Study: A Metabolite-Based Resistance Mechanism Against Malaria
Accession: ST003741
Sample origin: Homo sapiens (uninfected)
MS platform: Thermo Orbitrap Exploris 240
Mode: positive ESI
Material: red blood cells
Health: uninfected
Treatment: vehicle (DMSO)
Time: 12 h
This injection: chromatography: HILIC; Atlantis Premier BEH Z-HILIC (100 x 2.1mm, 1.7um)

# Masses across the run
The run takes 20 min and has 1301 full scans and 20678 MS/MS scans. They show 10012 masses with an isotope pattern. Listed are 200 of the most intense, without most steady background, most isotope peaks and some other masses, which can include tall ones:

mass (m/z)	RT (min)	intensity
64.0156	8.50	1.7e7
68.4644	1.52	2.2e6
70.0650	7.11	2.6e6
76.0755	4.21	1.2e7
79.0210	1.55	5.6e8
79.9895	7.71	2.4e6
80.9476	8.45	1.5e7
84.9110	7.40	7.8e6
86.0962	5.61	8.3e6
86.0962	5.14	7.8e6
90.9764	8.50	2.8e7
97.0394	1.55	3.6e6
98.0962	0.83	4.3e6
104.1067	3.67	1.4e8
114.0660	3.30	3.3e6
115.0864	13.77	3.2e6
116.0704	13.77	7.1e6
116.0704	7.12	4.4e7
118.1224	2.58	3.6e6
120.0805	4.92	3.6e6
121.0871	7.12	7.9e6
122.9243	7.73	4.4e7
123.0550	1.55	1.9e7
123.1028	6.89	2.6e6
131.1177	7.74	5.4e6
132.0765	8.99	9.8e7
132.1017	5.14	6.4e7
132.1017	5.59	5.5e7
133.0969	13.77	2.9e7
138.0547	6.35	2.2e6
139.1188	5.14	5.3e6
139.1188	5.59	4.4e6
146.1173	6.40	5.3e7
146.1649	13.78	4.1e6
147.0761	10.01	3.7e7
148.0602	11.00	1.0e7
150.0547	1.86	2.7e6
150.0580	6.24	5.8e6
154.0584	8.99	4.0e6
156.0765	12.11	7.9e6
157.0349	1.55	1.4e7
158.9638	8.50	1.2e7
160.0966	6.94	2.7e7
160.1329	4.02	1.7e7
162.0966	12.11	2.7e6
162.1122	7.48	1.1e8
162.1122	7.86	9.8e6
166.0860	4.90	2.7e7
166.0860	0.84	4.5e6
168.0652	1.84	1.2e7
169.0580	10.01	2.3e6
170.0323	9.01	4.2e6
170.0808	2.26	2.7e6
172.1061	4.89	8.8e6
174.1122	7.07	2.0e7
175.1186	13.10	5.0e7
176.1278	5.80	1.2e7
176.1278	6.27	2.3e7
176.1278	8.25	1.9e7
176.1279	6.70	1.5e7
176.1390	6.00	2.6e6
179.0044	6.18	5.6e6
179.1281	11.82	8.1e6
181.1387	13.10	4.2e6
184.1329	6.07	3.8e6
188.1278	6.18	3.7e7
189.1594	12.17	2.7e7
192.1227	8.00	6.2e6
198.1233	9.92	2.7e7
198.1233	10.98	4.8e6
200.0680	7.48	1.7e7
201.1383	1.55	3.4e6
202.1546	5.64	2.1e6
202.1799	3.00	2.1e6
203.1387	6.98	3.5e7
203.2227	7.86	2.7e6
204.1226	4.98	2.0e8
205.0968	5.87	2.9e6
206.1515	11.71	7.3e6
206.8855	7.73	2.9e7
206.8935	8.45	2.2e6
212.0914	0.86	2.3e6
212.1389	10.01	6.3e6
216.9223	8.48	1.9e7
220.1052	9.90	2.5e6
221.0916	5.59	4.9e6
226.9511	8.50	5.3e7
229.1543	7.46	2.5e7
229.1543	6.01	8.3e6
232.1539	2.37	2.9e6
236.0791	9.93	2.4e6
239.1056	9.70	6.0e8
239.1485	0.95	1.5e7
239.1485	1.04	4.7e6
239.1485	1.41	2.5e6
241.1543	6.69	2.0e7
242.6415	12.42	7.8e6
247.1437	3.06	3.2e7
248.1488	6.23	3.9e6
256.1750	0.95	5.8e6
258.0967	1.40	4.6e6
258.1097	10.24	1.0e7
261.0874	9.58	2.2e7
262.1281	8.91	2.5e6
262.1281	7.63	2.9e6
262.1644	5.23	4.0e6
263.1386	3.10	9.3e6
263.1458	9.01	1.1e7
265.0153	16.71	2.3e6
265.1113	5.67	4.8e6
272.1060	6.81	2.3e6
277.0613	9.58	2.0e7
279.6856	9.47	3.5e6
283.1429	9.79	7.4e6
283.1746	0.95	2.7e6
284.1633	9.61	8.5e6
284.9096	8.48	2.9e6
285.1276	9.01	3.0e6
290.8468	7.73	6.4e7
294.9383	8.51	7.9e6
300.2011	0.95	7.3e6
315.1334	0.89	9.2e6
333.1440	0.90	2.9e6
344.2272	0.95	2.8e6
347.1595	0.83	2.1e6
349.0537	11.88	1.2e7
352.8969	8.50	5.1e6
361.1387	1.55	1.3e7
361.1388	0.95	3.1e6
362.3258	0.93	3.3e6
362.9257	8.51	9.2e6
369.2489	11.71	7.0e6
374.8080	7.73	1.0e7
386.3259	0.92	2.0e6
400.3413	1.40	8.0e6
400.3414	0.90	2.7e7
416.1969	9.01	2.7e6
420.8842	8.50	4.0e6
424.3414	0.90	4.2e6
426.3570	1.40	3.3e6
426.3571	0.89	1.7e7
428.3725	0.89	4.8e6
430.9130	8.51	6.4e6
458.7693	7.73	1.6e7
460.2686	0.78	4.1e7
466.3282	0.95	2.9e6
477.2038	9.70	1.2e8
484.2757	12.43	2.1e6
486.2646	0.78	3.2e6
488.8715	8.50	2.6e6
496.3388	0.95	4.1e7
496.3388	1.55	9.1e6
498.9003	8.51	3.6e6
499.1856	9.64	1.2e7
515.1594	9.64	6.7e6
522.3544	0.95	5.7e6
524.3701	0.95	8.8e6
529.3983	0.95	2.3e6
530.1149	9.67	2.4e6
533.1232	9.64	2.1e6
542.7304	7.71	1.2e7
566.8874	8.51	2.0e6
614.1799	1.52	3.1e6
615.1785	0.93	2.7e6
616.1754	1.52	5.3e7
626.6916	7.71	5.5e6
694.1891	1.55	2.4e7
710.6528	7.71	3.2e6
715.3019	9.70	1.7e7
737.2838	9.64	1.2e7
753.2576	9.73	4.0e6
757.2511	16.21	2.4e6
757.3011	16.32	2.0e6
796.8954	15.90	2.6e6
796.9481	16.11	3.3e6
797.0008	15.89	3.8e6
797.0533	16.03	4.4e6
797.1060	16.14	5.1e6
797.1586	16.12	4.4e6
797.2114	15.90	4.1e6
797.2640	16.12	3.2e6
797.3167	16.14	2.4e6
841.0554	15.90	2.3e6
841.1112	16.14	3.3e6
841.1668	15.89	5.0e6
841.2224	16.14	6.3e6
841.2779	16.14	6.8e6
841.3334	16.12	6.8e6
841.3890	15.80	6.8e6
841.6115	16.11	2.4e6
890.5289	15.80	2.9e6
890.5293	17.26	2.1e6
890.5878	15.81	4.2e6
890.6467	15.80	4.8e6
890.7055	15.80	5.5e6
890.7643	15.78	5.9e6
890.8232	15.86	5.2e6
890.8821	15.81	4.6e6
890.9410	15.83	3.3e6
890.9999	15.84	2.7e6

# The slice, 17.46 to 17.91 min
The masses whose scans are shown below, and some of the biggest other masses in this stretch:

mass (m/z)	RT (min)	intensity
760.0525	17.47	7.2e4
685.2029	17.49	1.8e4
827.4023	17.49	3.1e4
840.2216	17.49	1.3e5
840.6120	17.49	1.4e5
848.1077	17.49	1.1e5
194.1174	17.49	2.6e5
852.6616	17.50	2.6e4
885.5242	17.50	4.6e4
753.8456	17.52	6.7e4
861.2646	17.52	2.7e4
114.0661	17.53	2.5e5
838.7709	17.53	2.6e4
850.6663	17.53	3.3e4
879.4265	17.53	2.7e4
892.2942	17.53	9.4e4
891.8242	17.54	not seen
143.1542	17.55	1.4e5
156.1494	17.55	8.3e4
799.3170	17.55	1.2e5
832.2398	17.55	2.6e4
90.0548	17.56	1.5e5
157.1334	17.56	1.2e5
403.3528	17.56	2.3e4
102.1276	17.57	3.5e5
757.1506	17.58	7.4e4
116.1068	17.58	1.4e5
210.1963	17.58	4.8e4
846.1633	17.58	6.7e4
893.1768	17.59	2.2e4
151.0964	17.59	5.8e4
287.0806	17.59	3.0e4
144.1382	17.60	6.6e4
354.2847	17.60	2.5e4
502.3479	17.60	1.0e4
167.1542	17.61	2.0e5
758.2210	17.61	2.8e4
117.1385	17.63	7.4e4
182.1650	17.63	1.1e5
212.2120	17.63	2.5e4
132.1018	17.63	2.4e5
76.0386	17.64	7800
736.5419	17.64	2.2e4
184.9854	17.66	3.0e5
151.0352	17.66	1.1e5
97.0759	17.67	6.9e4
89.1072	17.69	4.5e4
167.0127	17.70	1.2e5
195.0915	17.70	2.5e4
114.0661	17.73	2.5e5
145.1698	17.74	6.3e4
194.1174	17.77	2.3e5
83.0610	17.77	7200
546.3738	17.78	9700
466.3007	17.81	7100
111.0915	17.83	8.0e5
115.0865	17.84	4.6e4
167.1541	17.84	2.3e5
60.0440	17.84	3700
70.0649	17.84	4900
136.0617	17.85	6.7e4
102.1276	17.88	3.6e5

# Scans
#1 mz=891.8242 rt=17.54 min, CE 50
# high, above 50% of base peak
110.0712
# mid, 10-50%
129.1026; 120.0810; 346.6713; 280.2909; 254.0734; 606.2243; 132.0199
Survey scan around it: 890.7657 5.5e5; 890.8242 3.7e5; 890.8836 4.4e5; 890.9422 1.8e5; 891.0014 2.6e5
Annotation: Low-mass fragments fit 129.1026 C6H13N2O+, 120.0810 C8H10N+, 110.0712 C5H8N3+. Commonly read as 120.0810 (phenylalanine immonium), 110.0712 (histidine immonium), though other structures fit. No confident formula. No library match.

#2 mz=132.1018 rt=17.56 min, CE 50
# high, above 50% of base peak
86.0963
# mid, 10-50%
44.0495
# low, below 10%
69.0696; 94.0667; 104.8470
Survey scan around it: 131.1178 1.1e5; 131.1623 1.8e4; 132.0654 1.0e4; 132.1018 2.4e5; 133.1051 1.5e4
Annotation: Neutral losses: CH2O2 to 86.0963. Fragments: 86.0963 C5H12N+, 69.0696 C5H9+, 44.0495 C2H6N+. Likely Leucine, CC(C)CC(N)C(=O)O or a close isomer (C6H13NO2, [M+H]+). (p = 0.82) Likely class: Carboxylic acids and derivatives.

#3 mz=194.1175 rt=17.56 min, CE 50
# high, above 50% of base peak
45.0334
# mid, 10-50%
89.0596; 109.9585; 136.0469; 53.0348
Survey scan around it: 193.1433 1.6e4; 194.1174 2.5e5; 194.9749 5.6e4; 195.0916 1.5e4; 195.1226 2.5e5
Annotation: Low-mass fragments fit 89.0596 C4H9O2+, 45.0334 C2H5O+. Commonly read as 89.0596 (polyethylene glycol unit), though other structures fit. No confident formula. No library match.

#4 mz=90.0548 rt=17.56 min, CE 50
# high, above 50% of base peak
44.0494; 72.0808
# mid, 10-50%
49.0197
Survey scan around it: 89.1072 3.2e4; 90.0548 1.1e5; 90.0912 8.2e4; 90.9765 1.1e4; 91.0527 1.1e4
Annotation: Neutral losses: CH2O2 to 44.0494. Likely formula C3H7NO2 ([M+H]+, ion C3H8NO2+). (p = 0.78).
Structure candidates for C3H7NO2 [M+H]+, most likely first:
- 14% Alanine, CC(N)C(=O)O
- 4% Sarcosine, CNCC(=O)O
- 82% not listed

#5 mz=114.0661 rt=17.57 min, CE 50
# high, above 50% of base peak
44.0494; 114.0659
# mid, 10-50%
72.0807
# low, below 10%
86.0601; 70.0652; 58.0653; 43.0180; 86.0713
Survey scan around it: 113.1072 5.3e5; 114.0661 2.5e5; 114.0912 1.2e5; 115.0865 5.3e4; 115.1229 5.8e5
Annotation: Fragment formulas: 86.0713 C3H8N3+, 58.0653 C3H8N+, 44.0494 C2H6N+, 43.0180 C2H3O+. Likely Creatinine, CN1CC(=O)NC1=N (C4H7N3O, [M+H]+). (p = 0.87). Likely class: Carboxylic acids and derivatives.
Structure candidates for C4H7N3O [M+H]+, most likely first:
- 87% Creatinine, CN1CC(=O)NC1=N
- 13% not listed

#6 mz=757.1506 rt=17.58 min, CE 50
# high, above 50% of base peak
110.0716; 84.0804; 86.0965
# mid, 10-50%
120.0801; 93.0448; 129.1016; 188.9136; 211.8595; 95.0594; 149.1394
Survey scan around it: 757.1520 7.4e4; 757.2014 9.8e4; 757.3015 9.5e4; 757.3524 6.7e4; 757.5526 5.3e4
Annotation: Low-mass fragments fit 129.1016 C6H13N2O+, 110.0716 C5H8N3+, 93.0448 C5H5N2+, 86.0965 C5H12N+, 84.0804 C5H10N+. Commonly read as 110.0716 (histidine immonium), 86.0965 (leucine or isoleucine immonium), 84.0804 (lysine or pipecolate immonium), though other structures fit. No confident formula. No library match. The spectrum may be mixed.

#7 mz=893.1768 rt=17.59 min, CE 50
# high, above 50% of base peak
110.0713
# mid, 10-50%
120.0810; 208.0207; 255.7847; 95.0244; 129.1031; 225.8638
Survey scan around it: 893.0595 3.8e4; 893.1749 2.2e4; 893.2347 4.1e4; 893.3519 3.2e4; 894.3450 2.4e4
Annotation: Low-mass fragments fit 120.0810 C8H10N+, 110.0713 C5H8N3+. Commonly read as 120.0810 (phenylalanine immonium), 110.0713 (histidine immonium), though other structures fit. No confident formula. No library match. The spectrum may be mixed.

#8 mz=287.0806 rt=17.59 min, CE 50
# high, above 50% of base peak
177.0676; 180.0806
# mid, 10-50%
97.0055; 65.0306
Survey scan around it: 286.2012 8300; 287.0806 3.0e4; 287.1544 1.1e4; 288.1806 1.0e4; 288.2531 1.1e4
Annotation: Tentatively CCC1(COP(C)(=O)OC)COP(C)(=O)OC1 (C9H20O6P2, [M+H]+). This scan alone may not settle the call. (p = 0.58).
Structure candidates for C9H20O6P2 [M+H]+, most likely first:
- 58% CCC1(COP(C)(=O)OC)COP(C)(=O)OC1
- 42% not listed

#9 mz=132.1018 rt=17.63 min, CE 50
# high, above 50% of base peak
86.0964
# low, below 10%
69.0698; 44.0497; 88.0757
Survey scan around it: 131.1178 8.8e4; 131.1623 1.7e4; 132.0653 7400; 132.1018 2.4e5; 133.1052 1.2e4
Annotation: Neutral losses: CH2O2 to 86.0964. Assigned product ions: 86.0964 C5H12N+, 69.0698 C5H9+. Likely Leucine, CC(C)CC(N)C(=O)O or a close isomer (C6H13NO2, [M+H]+). (p = 0.82) Likely class: Carboxylic acids and derivatives.

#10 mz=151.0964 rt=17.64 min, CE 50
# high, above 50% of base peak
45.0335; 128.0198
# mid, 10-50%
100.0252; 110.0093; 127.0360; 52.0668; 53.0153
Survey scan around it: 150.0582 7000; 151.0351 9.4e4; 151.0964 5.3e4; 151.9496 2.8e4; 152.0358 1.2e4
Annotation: Likely formula C6H14O4 ([M+H]+, ion C6H15O4+). Much of the strong signal is not assigned to this ion. The spectrum may be mixed.

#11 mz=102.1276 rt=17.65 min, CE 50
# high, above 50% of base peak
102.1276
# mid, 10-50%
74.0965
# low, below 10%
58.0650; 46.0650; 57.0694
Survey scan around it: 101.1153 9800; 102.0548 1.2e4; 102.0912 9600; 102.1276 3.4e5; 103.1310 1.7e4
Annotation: Neutral losses: C2H4 to 74.0965, C2H7N to 57.0694, C4H8 to 46.0650. Assigned ions: 74.0965 C4H12N+, 58.0650 C3H8N+. Likely Triethylamine, CCN(CC)CC (C6H15N, [M+H]+). (p = 0.71). Likely class: Organonitrogen compounds.
Structure candidates for C6H15N [M+H]+, most likely first:
- 71% Triethylamine, CCN(CC)CC
- 29% not listed

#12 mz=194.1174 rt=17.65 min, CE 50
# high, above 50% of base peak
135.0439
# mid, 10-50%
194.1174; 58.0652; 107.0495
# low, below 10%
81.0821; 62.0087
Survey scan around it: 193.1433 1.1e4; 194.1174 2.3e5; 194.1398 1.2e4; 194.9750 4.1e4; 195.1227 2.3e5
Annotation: Neutral losses: C3H9N to 135.0439. Low-mass fragments fit 58.0652 C3H8N+. No confident formula. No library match.

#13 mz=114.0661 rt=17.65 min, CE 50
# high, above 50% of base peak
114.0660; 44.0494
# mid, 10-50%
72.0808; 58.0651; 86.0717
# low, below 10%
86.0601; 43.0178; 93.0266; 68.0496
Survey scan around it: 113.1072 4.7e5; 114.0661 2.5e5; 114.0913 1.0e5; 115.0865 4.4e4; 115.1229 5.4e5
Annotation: Neutral losses: CO to 86.0717. Fragments: 86.0717 C3H8N3+, 58.0651 C3H8N+, 44.0494 C2H6N+, 43.0178 C2H3O+. Likely Creatinine, CN1CC(=O)NC1=N (C4H7N3O, [M+H]+). (p = 0.87). Likely class: Carboxylic acids and derivatives.
Structure candidates for C4H7N3O [M+H]+, most likely first:
- 87% Creatinine, CN1CC(=O)NC1=N
- 13% not listed

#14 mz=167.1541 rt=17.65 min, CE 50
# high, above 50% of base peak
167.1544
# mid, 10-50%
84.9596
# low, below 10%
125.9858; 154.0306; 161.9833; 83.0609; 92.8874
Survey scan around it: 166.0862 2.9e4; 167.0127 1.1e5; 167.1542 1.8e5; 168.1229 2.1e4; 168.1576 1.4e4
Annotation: Tentative composition C10H19N2+. This scan alone may not settle the call.

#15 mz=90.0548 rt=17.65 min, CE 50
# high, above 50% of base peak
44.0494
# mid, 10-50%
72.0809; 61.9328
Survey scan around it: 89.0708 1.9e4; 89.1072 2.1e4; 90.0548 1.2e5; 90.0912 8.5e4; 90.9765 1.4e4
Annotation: Neutral losses: CH2O2 to 44.0494. Likely formula C3H7NO2 ([M+H]+, ion C3H8NO2+). (p = 0.83)

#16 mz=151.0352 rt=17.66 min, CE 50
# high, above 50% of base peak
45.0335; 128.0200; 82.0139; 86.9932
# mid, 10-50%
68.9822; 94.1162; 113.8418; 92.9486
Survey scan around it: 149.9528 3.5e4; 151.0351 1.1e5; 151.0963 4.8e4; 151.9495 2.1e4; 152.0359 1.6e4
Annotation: Probably not a sample metabolite as such: magnesium adduct ion, MgC5H7N2O2+. (p = 0.53)

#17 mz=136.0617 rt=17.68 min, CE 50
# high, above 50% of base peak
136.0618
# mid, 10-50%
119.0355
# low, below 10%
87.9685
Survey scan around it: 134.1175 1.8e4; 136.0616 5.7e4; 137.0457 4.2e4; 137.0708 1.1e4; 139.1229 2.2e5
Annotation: Neutral losses: NH3 to 119.0355. Ion formula C5H6N5+; adduct and structure open. This scan alone may not settle the call. (p = 0.98)

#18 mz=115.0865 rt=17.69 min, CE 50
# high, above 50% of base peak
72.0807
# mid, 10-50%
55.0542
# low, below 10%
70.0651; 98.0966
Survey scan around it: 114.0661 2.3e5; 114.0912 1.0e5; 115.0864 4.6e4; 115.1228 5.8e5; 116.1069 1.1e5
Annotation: Neutral losses: HNCO to 72.0807. Likely formula C5H10N2O ([M+H]+, ion C5H11N2O+). (p = 0.90) The spectrum may be mixed.

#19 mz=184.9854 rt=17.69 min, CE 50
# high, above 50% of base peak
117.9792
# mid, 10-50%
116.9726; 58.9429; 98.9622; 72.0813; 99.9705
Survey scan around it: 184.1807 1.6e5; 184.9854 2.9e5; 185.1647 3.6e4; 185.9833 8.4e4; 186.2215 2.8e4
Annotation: Likely inorganic or metal-containing ion. (p = 0.80)

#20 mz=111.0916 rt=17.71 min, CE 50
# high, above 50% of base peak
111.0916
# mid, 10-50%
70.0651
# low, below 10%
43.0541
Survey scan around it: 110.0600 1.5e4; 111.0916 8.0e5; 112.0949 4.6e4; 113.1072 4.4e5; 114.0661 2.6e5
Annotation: Ion formula C6H11N2+; adduct and structure open. This scan alone may not settle the call. (p = 0.97)

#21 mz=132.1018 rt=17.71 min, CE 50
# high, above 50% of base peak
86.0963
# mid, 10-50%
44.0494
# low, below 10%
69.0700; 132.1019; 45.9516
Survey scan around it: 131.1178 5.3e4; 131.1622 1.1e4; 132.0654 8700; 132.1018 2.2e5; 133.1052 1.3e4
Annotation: Neutral losses: CH2O2 to 86.0963. Peaks explained: 86.0963 C5H12N+, 44.0494 C2H6N+. Likely Leucine, CC(C)CC(N)C(=O)O or a close isomer (C6H13NO2, [M+H]+). (p = 0.82) Likely class: Carboxylic acids and derivatives.

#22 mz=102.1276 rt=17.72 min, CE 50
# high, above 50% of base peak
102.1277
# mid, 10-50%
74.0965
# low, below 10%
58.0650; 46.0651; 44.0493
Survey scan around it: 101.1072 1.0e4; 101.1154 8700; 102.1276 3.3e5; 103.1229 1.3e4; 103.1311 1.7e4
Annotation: Neutral losses: C2H4 to 74.0965, C4H8 to 46.0651. Fragments: 74.0965 C4H12N+, 58.0650 C3H8N+, 46.0651 C2H8N+, 44.0493 C2H6N+. Likely Triethylamine, CCN(CC)CC (C6H15N, [M+H]+). (p = 0.71). Likely class: Organonitrogen compounds.
Structure candidates for C6H15N [M+H]+, most likely first:
- 71% Triethylamine, CCN(CC)CC
- 29% not listed

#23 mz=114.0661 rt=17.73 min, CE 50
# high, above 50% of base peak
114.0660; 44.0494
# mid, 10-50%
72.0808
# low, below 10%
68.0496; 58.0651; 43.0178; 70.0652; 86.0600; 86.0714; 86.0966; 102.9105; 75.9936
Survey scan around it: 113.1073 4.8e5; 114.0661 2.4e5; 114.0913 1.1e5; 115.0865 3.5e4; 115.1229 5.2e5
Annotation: Assigned product ions: 58.0651 C3H8N+, 44.0494 C2H6N+. Likely Creatinine, CN1CC(=O)NC1=N (C4H7N3O, [M+H]+). (p = 0.87). Likely class: Carboxylic acids and derivatives.
Structure candidates for C4H7N3O [M+H]+, most likely first:
- 87% Creatinine, CN1CC(=O)NC1=N
- 13% not listed

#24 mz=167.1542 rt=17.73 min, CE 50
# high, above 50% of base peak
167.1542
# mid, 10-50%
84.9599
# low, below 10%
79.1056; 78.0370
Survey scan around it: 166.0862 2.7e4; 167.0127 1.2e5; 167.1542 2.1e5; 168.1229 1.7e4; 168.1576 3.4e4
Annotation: Tentative composition C10H19N2+. This scan alone may not settle the call.

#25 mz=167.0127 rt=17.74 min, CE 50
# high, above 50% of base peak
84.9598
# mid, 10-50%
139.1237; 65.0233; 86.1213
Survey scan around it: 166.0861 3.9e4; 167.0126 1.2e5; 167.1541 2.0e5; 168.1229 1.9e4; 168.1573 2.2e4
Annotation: Probably not a sample metabolite as such: calcium adduct ion, CaC5H7N2O2+. This scan alone may not settle the call. (p = 0.85) The spectrum may be mixed.

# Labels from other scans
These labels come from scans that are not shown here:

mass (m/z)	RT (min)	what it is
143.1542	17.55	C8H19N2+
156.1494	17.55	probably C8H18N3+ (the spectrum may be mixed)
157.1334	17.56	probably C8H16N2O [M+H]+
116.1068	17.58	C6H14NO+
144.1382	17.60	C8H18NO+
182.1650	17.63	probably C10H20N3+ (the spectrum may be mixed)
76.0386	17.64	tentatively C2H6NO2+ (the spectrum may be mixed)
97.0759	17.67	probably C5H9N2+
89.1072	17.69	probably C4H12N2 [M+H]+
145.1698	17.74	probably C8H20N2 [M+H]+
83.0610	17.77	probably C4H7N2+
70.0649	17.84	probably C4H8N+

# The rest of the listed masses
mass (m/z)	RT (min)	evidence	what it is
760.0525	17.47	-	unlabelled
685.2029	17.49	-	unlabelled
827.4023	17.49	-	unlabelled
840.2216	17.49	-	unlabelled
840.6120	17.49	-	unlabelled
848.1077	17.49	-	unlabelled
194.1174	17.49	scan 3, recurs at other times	unlabelled (perhaps background, or a peak's tail)
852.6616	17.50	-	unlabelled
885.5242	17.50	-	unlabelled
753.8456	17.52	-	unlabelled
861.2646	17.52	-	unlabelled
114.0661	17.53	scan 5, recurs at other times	likely Creatinine, C4H7N3O [M+H]+ (perhaps background, or a peak's tail)
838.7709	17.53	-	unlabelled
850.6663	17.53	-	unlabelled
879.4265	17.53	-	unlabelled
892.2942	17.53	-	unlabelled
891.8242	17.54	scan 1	unlabelled
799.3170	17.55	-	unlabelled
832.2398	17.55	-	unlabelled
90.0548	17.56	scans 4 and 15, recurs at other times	probably C3H7NO2 [M+H]+ (perhaps background, or a peak's tail)
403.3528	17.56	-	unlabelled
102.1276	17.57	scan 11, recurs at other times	likely Triethylamine, C6H15N [M+H]+, usually a lab contaminant (perhaps background, or a peak's tail)
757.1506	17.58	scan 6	unlabelled
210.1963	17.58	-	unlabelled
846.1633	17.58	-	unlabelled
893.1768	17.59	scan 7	unlabelled
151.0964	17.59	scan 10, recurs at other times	probably C6H14O4 [M+H]+ (the spectrum may be mixed) (perhaps background, or a peak's tail)
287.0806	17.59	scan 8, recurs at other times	tentatively CCC1(COP(C)(=O)OC)COP(C)(=O)OC1, C9H20O6P2 [M+H]+, usually a lab contaminant (perhaps background, or a peak's tail)
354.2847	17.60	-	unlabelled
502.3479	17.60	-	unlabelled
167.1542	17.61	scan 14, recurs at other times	tentatively C10H19N2+ (perhaps background, or a peak's tail)
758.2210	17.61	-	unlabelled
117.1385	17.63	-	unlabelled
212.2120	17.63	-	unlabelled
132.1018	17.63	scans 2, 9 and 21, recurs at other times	likely Leucine or an isomer, C6H13NO2 [M+H]+ (perhaps background, or a peak's tail)
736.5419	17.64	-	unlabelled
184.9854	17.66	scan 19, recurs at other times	probably an inorganic or metal-containing ion (perhaps background, or a peak's tail)
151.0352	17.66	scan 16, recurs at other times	probably a magnesium adduct ion (perhaps background, or a peak's tail)
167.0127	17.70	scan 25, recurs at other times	probably a calcium adduct ion (perhaps background, or a peak's tail)
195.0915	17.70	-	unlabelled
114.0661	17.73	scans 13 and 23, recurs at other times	likely Creatinine, C4H7N3O [M+H]+ (perhaps background, or a peak's tail)
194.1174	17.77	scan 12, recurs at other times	unlabelled (perhaps background, or a peak's tail)
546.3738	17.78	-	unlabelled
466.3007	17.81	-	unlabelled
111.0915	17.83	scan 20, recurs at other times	probably C6H11N2+ (perhaps background, or a peak's tail)
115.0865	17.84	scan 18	probably C5H10N2O [M+H]+ (the spectrum may be mixed)
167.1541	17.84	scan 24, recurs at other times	tentatively C10H19N2+ (perhaps background, or a peak's tail)
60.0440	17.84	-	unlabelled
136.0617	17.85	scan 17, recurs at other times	probably C5H6N5+ (perhaps background, or a peak's tail)
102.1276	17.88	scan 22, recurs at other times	likely Triethylamine, C6H15N [M+H]+, usually a lab contaminant (perhaps background, or a peak's tail)